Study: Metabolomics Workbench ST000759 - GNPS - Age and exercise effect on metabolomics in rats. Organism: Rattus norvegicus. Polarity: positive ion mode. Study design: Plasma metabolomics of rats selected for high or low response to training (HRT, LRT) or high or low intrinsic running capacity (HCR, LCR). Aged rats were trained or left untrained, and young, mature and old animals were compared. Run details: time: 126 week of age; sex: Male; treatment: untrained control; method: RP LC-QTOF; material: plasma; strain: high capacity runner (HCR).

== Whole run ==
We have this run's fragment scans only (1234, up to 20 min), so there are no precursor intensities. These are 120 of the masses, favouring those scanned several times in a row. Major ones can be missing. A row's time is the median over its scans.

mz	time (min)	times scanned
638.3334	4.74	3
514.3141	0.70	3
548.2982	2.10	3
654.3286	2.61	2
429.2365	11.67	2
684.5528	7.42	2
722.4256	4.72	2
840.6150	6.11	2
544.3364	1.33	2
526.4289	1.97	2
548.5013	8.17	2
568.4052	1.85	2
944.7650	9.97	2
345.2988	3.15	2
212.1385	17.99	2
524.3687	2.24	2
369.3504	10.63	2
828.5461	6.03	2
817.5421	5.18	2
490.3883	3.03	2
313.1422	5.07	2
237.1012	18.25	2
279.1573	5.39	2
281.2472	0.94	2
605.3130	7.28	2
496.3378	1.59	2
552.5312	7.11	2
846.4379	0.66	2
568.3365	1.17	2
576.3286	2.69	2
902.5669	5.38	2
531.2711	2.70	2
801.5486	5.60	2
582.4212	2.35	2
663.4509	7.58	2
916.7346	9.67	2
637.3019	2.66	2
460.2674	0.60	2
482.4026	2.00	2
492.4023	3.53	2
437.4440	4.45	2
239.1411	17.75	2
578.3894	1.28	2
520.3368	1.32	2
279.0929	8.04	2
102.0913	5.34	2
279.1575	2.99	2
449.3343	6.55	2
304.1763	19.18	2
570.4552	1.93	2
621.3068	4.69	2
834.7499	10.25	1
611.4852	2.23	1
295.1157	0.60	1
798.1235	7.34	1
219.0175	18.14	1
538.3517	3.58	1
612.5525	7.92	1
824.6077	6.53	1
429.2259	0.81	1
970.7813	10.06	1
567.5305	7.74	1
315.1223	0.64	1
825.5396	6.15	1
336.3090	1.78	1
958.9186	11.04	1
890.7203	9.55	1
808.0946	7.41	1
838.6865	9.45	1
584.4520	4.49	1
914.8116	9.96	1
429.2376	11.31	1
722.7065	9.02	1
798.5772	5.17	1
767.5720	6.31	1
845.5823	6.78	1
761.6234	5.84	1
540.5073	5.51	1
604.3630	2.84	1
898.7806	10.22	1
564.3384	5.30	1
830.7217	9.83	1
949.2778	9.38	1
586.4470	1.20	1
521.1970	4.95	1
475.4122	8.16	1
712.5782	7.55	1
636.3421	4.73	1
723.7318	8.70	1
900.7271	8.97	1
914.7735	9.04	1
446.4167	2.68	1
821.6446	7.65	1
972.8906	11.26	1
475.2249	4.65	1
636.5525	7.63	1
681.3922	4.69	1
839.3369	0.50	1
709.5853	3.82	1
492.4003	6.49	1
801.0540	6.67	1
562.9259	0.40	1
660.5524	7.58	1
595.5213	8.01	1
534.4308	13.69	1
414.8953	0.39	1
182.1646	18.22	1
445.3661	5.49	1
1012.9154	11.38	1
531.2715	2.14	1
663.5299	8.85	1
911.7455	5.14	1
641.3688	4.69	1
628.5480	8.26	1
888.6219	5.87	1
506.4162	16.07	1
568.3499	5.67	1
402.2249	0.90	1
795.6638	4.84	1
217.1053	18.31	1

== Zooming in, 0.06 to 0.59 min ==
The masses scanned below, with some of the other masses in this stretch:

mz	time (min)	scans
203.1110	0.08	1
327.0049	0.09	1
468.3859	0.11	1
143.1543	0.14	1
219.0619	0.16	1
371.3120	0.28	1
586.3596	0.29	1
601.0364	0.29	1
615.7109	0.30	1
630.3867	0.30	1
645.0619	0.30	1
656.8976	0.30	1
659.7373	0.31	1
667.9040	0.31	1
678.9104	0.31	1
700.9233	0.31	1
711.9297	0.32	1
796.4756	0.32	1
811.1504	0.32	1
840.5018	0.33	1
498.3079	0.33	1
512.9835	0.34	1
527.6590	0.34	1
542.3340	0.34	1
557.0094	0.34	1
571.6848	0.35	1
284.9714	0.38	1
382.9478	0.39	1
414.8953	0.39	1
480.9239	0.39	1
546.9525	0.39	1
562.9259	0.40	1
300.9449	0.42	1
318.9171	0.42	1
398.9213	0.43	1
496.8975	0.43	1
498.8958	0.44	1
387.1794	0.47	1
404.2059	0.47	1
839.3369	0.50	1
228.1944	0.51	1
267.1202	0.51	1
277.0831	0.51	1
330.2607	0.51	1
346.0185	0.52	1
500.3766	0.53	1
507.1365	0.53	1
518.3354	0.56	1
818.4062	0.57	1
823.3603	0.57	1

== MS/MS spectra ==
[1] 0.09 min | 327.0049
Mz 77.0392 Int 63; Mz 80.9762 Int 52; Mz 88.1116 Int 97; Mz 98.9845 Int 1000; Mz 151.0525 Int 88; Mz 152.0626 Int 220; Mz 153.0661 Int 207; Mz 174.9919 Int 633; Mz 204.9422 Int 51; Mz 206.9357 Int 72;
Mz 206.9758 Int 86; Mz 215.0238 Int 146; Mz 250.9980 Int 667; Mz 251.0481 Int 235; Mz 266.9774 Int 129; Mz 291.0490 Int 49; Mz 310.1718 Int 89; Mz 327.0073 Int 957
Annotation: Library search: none. Formula: undetermined. By mass alone: 88.1116 C5H14N+, 77.0392 C6H5+.

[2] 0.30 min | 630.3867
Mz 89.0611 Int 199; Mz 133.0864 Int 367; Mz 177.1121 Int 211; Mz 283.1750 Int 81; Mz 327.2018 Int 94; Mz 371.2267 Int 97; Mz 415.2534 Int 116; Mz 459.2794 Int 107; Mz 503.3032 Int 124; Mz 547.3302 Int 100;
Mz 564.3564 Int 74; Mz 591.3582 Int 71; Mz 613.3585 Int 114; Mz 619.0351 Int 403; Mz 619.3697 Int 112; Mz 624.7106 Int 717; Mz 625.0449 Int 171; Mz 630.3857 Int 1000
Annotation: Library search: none. Formula: undetermined. By mass alone: 133.0864 C6H13O3+. Possible markers: 133.0864 (polyethylene glycol unit).

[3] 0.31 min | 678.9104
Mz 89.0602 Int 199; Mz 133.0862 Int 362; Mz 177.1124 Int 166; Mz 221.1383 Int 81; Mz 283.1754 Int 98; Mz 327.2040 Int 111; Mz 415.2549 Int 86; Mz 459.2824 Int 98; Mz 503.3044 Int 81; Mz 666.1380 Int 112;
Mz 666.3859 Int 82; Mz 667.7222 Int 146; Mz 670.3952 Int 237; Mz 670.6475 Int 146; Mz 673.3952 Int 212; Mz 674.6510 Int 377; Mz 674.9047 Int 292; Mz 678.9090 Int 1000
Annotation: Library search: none. Formula: undetermined. By mass alone: 89.0602 C4H9O2+. Possible markers: 89.0602 (polyethylene glycol unit).

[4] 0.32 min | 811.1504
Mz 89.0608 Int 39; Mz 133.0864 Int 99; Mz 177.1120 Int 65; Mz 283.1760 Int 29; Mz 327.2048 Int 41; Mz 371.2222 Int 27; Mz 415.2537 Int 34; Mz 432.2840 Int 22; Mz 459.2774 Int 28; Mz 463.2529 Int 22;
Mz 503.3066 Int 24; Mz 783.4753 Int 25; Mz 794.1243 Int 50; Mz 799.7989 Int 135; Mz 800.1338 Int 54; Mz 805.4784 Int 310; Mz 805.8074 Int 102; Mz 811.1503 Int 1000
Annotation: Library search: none. Formula: undetermined. By mass alone: 133.0864 C6H13O3+, 89.0608 C4H9O2+. Possible markers: 133.0864 (polyethylene glycol unit).

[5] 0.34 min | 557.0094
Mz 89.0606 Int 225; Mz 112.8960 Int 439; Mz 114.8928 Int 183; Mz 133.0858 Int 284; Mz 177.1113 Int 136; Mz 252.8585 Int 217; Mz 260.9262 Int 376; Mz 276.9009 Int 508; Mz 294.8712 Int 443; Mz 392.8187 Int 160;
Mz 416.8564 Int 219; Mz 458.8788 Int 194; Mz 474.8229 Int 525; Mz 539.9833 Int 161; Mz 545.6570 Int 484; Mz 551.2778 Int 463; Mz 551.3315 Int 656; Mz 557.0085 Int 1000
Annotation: Likely inorganic or metal-containing ion.

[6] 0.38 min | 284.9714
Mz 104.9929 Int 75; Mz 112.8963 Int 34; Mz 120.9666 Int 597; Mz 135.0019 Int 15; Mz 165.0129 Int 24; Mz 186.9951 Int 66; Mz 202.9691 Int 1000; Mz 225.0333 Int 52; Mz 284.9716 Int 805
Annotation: Likely inorganic or metal-containing ion.

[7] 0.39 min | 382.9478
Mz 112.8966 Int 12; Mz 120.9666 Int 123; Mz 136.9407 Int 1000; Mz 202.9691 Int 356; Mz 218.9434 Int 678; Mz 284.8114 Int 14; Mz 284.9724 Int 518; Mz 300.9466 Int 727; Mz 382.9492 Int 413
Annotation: Likely inorganic or metal-containing ion.

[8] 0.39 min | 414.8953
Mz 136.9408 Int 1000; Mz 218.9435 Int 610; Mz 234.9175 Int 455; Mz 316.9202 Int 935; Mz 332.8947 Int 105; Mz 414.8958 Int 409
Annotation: Likely inorganic or metal-containing ion.

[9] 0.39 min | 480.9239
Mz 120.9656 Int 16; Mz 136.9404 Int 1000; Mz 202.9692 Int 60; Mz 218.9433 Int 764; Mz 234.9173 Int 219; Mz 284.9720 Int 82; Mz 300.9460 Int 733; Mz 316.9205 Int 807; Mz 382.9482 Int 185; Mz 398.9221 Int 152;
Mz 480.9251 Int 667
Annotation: Likely inorganic or metal-containing ion.

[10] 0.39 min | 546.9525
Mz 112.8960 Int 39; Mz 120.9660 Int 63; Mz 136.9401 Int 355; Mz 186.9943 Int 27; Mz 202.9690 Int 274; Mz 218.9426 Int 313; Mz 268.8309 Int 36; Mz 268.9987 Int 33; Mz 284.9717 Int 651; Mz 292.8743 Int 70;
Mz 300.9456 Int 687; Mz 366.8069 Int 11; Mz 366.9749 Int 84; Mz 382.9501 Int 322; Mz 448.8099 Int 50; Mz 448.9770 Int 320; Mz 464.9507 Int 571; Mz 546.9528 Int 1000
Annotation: Likely inorganic or metal-containing ion.

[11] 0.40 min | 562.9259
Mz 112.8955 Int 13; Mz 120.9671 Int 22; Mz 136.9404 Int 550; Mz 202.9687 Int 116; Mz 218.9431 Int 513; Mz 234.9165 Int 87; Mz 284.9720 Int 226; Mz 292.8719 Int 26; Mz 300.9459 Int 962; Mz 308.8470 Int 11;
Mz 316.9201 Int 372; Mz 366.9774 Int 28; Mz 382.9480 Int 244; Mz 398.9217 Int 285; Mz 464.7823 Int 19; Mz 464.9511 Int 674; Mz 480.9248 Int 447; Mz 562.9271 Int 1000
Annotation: Likely inorganic or metal-containing ion.

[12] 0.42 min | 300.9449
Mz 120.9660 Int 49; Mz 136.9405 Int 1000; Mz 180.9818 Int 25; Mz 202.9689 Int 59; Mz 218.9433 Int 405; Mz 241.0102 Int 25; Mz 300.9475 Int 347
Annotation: Likely inorganic or metal-containing ion.

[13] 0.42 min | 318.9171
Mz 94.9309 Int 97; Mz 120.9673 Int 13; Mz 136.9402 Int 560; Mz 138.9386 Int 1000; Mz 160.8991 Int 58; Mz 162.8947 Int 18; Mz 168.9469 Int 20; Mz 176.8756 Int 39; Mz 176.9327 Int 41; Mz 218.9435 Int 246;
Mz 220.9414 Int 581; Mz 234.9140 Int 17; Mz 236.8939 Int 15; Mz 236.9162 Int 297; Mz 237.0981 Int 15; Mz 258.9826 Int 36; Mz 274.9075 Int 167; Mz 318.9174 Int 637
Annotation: Likely inorganic or metal-containing ion.

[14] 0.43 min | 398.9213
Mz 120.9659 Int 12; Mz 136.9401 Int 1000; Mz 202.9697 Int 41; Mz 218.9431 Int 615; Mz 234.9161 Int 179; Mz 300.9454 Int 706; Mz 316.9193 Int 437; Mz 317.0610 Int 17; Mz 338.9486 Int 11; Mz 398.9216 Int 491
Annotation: Likely inorganic or metal-containing ion.

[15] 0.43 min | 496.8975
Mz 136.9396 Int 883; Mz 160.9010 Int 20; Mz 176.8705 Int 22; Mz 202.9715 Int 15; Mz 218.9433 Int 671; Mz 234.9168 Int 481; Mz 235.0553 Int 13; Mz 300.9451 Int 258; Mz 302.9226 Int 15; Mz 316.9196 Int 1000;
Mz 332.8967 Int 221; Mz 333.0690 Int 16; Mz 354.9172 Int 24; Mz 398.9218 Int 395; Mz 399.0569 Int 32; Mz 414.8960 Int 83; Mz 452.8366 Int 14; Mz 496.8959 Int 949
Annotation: Likely inorganic or metal-containing ion.

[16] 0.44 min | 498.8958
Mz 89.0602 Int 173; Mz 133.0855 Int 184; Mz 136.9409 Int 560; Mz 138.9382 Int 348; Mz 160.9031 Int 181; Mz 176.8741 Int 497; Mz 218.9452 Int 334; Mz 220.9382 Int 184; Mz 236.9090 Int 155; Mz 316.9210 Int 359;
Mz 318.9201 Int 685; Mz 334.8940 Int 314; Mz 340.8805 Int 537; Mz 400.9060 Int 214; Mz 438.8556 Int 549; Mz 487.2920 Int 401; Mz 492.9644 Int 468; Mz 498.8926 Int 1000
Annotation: Likely inorganic or metal-containing ion.

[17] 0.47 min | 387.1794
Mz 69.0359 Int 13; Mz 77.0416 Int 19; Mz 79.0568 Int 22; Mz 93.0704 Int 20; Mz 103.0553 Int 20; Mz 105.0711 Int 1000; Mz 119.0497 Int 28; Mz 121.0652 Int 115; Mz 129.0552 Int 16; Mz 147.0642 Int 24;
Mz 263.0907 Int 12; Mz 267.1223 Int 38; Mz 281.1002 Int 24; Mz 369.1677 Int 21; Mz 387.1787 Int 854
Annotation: C22H27O6+; most likely C22H26O6 as [M+H]+. No structure assigned. A better scan would help confirm this.
Chance of each structure for C22H26O6 [M+H]+:
  Cc1ccc(C2OC3COC(c4ccc(C)cc4)OC3C(C(O)CO)O2)cc1, p=0.40
  Cc1ccccc1C1(C)OC2COC(c3ccccc3)OC2C(C(O)CO)O1, p=0.03
  Cc1ccc(C2OCC(C3OC(c4ccc(C)cc4)OC3C(O)CO)O2)cc1, p=0.03
  not listed, p=0.54
Fragment ions:
  m/z 387.1787 C22H27O6+ precursor
  m/z 121.0652 C8H9O+
  m/z 105.0711 C8H9+

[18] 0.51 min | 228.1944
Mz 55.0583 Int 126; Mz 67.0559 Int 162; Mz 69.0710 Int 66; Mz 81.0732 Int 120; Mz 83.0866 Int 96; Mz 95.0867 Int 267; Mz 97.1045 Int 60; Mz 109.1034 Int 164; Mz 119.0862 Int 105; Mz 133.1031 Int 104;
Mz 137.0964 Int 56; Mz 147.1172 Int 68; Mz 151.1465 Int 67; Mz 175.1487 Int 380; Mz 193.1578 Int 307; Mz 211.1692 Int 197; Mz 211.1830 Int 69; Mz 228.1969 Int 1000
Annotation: Composition C13H26NO2+; not identified further. A better scan would help confirm this.

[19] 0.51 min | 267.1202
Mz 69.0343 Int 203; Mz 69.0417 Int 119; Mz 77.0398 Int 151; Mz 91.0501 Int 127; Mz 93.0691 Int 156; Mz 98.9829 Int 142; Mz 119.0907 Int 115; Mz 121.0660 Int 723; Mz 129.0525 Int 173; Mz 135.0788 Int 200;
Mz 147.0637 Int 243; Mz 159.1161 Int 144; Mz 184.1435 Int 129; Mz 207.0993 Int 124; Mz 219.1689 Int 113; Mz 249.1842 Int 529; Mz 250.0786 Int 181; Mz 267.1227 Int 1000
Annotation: Ion formula probably C14H19O5+. A better scan would help confirm this.

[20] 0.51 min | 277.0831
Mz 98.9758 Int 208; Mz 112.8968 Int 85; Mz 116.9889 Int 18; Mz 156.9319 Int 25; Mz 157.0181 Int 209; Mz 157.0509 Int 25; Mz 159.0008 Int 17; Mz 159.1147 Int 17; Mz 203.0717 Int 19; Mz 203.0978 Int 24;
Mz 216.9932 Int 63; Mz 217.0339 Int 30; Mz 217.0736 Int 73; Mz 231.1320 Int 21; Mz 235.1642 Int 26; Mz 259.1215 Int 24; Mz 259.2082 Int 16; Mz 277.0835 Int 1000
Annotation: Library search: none. Formula: undetermined.

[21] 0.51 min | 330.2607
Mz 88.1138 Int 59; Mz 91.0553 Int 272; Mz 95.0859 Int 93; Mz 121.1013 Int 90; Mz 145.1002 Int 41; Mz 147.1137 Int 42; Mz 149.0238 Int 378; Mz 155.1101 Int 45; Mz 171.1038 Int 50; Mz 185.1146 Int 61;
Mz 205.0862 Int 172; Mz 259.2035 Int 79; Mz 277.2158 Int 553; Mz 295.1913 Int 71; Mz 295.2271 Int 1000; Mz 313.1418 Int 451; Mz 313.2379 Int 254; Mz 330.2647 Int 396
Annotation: C18H36NO4+; most likely C18H32O4 as [M+NH4]+. No structure assigned. A better scan would help confirm this.
Fragment ions:
  m/z 330.2647 C18H36NO4+ precursor
  m/z 313.2379 C18H33O4+ (NH3 lost)
  m/z 295.2271 C18H31O3+ (H2O + NH3 lost)
  m/z 277.2158 C18H29O2+ (2 H2O + NH3 lost)
  m/z 121.1013 C9H13+
  m/z 95.0859 C7H11+
  m/z 91.0553 C7H7+

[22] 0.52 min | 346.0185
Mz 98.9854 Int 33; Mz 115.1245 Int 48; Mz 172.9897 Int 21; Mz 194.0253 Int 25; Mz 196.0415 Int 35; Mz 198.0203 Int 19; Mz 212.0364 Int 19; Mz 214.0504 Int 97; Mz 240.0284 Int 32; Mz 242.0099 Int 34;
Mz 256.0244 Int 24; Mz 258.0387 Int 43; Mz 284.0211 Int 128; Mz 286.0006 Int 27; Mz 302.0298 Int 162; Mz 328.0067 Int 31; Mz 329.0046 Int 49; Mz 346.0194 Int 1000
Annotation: Likely metal adduct ion.

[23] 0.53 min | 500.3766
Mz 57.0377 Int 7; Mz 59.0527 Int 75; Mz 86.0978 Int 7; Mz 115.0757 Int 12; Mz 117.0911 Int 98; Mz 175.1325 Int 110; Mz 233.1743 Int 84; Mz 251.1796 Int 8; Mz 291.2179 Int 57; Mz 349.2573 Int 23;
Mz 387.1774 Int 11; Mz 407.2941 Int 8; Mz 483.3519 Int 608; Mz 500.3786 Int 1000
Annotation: Tentatively PPG (8), CC(O)COC(C)COC(C)COC(C)COC(C)COC(C)COC(C)COC(C)CO or a related isomer (C24H50O9, [M+NH4]+).
Chance of each structure for C24H50O9 [M+NH4]+:
  PPG (8), CC(O)COC(C)COC(C)COC(C)COC(C)COC(C)COC(C)COC(C)CO, p=0.20
  CC(O)COC(C)COC(C)COC(C)COCC(C)OCC(C)OCC(C)OCC(C)O, p=0.07
  OCCCOCCCOCCCOCCCOCCCOCCCOCCCOCCCO, p=0.06
  not listed, p=0.67
Fragment ions:
  m/z 500.3786 C24H54NO9+ precursor
  m/z 483.3519 C24H51O9+ (NH3 lost)
  m/z 233.1743 C12H25O4+
  m/z 175.1325 C9H19O3+
  m/z 117.0911 C6H13O2+

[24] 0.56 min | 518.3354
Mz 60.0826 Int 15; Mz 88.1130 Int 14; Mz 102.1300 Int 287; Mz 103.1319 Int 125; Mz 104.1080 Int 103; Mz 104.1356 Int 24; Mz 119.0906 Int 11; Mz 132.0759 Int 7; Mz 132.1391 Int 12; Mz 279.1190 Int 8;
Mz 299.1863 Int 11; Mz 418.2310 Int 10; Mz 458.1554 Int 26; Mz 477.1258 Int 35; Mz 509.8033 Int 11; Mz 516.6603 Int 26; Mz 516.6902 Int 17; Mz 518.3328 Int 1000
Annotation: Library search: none. Formula: undetermined. By mass alone: 104.1080 C5H14NO+, 88.1130 C5H14N+. Possible markers: 104.1080 (choline).

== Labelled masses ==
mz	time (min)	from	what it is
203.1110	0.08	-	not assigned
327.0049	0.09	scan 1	not assigned
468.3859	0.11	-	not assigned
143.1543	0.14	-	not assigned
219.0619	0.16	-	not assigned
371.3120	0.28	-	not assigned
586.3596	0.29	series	probably a PEG-type polymer or detergent, one of a series 44.026 Da apart in neutral mass
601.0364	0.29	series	probably a PEG-type polymer or detergent, one of a series 44.026 Da apart in neutral mass
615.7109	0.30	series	probably a PEG-type polymer or detergent, one of a series 44.026 Da apart in neutral mass
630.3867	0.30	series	probably a PEG-type polymer or detergent, one of a series 44.026 Da apart in neutral mass
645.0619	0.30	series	probably a PEG-type polymer or detergent, one of a series 44.026 Da apart in neutral mass
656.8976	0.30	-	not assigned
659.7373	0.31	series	probably a PEG-type polymer or detergent, one of a series 44.026 Da apart in neutral mass
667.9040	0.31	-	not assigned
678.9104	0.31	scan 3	not assigned
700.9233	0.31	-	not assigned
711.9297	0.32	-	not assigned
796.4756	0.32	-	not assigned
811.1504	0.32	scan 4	not assigned
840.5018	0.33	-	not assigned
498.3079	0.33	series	probably a PEG-type polymer or detergent, one of a series 44.026 Da apart in neutral mass
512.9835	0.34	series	probably a PEG-type polymer or detergent, one of a series 44.026 Da apart in neutral mass
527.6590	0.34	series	probably a PEG-type polymer or detergent, one of a series 44.026 Da apart in neutral mass
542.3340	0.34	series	probably a PEG-type polymer or detergent, one of a series 44.026 Da apart in neutral mass
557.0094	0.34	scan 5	probably an inorganic or metal-containing ion, in a PEG-type series, so probably a contaminant
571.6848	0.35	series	probably a PEG-type polymer or detergent, one of a series 44.026 Da apart in neutral mass
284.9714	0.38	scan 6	probably an inorganic or metal-containing ion
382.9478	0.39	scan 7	probably an inorganic or metal-containing ion
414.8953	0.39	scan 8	probably an inorganic or metal-containing ion
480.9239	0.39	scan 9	probably an inorganic or metal-containing ion
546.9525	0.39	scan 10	probably an inorganic or metal-containing ion
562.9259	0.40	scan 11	probably an inorganic or metal-containing ion
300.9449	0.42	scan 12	probably an inorganic or metal-containing ion
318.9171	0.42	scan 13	probably an inorganic or metal-containing ion
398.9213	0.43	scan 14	probably an inorganic or metal-containing ion
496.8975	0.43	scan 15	probably an inorganic or metal-containing ion
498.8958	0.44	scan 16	probably an inorganic or metal-containing ion
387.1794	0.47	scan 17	probably C22H26O6 [M+H]+
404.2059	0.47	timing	probably [M+NH4]+ of the molecule that gives 387.1794 (C22H26O6)
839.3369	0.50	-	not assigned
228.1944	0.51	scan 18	probably C13H26NO2+
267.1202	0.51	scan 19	tentatively C14H19O5+
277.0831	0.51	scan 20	not assigned
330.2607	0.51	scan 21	probably C18H32O4 [M+NH4]+
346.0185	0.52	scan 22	probably a metal adduct ion
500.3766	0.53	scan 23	tentatively PPG (8) or an isomer, C24H50O9 [M+NH4]+, usually a lab contaminant
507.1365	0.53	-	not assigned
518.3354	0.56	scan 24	not assigned
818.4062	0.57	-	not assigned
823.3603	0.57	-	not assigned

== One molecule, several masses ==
- At 0.47 min, 2 masses probably come from one molecule, C22H26O6: 387.1794 [M+H]+ and 404.2059 [M+NH4]+.